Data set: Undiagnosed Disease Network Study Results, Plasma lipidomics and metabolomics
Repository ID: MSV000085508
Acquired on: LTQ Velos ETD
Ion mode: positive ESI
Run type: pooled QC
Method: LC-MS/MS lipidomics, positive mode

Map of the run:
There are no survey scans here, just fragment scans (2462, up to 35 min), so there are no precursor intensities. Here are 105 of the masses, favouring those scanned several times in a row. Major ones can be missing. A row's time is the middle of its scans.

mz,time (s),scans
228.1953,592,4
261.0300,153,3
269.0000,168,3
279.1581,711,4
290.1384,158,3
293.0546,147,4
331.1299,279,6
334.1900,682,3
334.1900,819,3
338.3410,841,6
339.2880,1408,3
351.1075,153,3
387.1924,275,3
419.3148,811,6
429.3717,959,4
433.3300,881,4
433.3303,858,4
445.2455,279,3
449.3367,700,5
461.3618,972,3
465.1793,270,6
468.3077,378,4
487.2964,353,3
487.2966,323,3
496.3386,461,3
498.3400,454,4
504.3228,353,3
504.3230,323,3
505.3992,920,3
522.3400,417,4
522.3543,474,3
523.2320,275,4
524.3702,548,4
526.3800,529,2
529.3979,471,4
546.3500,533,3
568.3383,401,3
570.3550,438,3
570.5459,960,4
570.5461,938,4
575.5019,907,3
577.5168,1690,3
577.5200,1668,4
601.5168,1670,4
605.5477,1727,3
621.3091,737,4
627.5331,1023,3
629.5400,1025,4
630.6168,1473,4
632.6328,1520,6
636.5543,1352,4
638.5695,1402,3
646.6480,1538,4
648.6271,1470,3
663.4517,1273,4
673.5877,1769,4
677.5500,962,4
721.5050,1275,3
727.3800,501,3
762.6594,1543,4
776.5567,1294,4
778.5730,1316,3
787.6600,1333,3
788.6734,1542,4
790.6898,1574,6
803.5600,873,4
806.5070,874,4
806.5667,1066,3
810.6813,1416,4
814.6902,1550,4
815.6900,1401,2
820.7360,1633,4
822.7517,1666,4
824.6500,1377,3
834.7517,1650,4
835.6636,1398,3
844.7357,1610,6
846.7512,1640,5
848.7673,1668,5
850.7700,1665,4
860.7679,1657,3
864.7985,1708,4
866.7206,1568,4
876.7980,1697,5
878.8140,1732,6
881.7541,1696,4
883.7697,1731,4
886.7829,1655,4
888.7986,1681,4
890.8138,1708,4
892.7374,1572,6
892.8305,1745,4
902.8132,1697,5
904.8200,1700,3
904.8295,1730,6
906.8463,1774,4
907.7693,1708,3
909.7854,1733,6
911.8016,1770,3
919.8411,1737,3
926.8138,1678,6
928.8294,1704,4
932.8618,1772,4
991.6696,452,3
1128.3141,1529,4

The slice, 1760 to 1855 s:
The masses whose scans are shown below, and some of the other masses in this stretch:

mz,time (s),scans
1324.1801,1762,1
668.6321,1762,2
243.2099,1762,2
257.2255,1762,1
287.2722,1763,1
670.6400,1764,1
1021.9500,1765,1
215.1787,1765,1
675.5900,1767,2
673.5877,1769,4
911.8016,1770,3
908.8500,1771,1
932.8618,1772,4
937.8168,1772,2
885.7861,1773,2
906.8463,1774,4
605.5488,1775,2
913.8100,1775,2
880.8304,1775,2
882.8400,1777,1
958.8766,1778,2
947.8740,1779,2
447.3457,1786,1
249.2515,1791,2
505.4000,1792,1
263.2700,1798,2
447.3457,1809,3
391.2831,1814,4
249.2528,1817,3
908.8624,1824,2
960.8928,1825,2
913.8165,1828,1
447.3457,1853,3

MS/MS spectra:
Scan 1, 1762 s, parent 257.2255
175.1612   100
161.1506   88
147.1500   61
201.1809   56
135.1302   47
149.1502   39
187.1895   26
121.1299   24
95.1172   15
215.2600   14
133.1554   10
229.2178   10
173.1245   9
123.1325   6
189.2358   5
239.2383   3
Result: Ion formula C19H29+; adduct and structure open. A better scan would help confirm this. Much of the strong signal is not assigned to this ion.

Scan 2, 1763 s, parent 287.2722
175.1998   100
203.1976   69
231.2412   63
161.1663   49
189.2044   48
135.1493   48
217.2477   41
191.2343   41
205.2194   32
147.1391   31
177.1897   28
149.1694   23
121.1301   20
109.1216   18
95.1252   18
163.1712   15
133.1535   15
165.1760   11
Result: Ion formula C21H35+; adduct and structure open. A better scan would help confirm this. Much of the strong signal is not assigned to this ion.

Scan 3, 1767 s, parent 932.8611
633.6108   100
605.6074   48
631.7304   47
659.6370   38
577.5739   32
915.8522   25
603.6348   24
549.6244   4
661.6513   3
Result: Ion formula probably C59H114NO6+.

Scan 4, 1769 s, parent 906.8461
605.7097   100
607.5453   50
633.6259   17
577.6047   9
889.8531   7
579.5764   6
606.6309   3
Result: Ion formula probably C57H112NO6+.

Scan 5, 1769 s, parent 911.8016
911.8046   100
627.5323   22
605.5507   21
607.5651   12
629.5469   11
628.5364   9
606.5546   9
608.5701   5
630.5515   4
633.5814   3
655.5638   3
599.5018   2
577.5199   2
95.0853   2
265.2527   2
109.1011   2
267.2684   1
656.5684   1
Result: C57H108NaO6+; most likely C57H108O6 as [M+Na]+. No structure assigned.
Peaks:
- 95.0853 = C7H11+
- 109.1011 = C8H13+
- 265.2527 = C18H33O+
- 267.2684 = C18H35O+
- 577.5199 = C37H69O4+
- 599.5018 = C37H68NaO4+
- 605.5507 = C39H73O4+
- 627.5323 = C39H72NaO4+
- 633.5814 = C41H77O4+
- 655.5638 = C41H76NaO4+
- 911.8046 = C57H108NaO6+ (precursor)

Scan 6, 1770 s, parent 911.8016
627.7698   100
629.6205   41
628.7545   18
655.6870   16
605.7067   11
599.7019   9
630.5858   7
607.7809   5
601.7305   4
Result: Ion formula C57H108NaO6+; adduct and structure open. A better scan would help confirm this.

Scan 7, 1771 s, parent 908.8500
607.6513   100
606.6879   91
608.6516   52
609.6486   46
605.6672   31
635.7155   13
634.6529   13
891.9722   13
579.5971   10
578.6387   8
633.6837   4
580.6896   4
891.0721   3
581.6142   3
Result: Ion formula C57H112NO6+; adduct and structure open. The selected precursor is its M+2 isotope peak.

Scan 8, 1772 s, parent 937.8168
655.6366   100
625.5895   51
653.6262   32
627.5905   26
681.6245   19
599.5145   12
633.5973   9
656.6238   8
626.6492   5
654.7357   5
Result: C59H110NaO6+; most likely C59H110O6 as [M+Na]+. No structure assigned. Class: Glycerolipids. A better scan would help confirm this.
Peaks:
- 627.5905 = C39H79O5+

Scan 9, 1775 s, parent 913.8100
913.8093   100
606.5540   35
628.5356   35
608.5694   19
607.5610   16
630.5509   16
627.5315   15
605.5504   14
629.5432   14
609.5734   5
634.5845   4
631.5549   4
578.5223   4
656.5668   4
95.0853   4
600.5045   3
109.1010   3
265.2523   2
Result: Ion formula probably C57H108NaO6+. The selected precursor is its M+2 isotope peak.

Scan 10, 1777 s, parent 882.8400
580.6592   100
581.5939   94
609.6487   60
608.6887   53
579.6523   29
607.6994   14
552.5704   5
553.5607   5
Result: Ion formula probably C55H110NO6+. The selected precursor is its M+2 isotope peak.

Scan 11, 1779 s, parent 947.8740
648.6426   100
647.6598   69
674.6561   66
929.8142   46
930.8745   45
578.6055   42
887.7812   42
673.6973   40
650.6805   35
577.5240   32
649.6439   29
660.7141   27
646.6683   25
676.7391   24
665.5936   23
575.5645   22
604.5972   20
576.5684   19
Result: Ion formula probably C59H115N2O6+. A better scan would help confirm this.

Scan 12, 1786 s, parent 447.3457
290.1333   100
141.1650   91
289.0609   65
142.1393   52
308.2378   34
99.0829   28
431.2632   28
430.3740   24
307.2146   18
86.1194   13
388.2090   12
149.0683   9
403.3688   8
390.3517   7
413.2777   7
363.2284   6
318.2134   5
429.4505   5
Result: Ion formula probably C28H47O4+. Much of the strong signal is not assigned to this ion.

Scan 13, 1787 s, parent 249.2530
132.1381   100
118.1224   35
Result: By mass alone: 132.1381 C7H18NO+, 118.1224 C6H16NO+.

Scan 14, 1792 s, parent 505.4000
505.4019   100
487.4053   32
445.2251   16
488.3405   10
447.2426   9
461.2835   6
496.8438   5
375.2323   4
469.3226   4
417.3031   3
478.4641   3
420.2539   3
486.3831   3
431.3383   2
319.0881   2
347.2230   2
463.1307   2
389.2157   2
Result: Ion formula probably C30H53N2O4+. A better scan would help confirm this.

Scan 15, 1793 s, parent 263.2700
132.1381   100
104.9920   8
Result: Ion formula probably C14H35N2O2+.
Peaks:
- 132.1381 = C7H18NO+ (C7H17NO lost)

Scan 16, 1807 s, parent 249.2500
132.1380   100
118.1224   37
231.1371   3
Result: Unknown.

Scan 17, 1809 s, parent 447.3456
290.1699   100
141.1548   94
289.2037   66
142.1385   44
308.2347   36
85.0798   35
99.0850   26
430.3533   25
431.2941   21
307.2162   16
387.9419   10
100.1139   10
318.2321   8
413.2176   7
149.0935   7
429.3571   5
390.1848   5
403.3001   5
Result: Ion formula probably C28H47O4+. A better scan would help confirm this. Much of the strong signal is not assigned to this ion.

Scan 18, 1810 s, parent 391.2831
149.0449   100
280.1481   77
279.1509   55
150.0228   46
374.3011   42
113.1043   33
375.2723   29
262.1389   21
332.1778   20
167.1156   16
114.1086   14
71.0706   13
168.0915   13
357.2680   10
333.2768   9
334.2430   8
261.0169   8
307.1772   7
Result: Ion formula C24H39O4+; adduct and structure open. A better scan would help confirm this. Much of the strong signal is not assigned to this ion.

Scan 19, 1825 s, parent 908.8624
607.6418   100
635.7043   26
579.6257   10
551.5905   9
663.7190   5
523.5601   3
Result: Ion formula C57H114NO6+; adduct and structure open. A better scan would help confirm this.

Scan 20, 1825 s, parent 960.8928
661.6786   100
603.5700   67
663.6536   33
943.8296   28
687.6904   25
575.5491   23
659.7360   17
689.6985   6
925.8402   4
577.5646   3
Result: Ion formula probably C61H118NO6+.

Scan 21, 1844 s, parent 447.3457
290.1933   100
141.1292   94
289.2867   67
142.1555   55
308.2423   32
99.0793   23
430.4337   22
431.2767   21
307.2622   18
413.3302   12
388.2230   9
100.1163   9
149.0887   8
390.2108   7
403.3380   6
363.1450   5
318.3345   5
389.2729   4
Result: Ion formula probably C28H47O4+. Much of the strong signal is not assigned to this ion.

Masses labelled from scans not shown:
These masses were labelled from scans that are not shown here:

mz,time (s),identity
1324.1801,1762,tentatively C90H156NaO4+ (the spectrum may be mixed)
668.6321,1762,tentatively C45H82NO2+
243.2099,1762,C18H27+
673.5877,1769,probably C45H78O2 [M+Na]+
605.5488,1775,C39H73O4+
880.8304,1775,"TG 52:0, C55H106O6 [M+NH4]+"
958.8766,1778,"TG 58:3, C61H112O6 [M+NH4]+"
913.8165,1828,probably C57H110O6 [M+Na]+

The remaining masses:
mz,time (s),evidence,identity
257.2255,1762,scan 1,probably C19H29+ (the spectrum may be mixed)
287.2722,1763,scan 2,probably C21H35+ (the spectrum may be mixed)
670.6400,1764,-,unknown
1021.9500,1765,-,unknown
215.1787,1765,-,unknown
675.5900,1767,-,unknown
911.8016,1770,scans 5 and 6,probably C57H108O6 [M+Na]+
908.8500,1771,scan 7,perhaps an isotope peak of C57H112NO6+
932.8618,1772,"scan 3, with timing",probably [M+NH4]+ of the molecule that gives 937.8168 (C59H110O6)
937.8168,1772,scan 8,probably C59H110O6 [M+Na]+
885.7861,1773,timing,probably [M+Na]+ of the molecule that gives 880.8304 (TG 52:0)
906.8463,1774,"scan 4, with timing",probably [M+NH4]+ of the molecule that gives 911.8016 (C57H108O6)
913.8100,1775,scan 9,perhaps an isotope peak of C57H108NaO6+
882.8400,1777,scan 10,perhaps an isotope peak of C55H110NO6+
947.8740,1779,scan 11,tentatively C59H115N2O6+
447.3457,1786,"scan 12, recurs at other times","tentatively C28H47O4+ (the spectrum may be mixed) (perhaps background, or a peak's tail)"
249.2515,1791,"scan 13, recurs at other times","unknown (perhaps background, or a peak's tail)"
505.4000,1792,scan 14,tentatively C30H53N2O4+
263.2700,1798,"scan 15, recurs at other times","tentatively C14H35N2O2+ (perhaps background, or a peak's tail)"
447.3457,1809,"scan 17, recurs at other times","tentatively C28H47O4+ (the spectrum may be mixed) (perhaps background, or a peak's tail)"
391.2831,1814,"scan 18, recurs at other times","probably C24H39O4+ (the spectrum may be mixed) (perhaps background, or a peak's tail)"
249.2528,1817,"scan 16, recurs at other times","unknown (perhaps background, or a peak's tail)"
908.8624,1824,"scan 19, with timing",probably [M+NH4]+ of the molecule that gives 913.8165 (C57H110O6)
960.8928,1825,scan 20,tentatively C61H118NO6+
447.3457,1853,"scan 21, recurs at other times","tentatively C28H47O4+ (the spectrum may be mixed) (perhaps background, or a peak's tail)"

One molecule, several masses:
- At 1770 s, 2 masses probably come from one molecule, C57H108O6: 911.8016 [M+Na]+ and 906.8463 [M+NH4]+.
- At 1772 s, 2 masses probably come from one molecule, C59H110O6: 937.8168 [M+Na]+ and 932.8618 [M+NH4]+.
- At 1775 s, 2 masses probably come from one molecule, TG 52:0 (C55H106O6): 880.8304 [M+NH4]+ and 885.7861 [M+Na]+.
- At 1828 s, 2 masses probably come from one molecule, C57H110O6: 913.8165 [M+Na]+ and 908.8624 [M+NH4]+.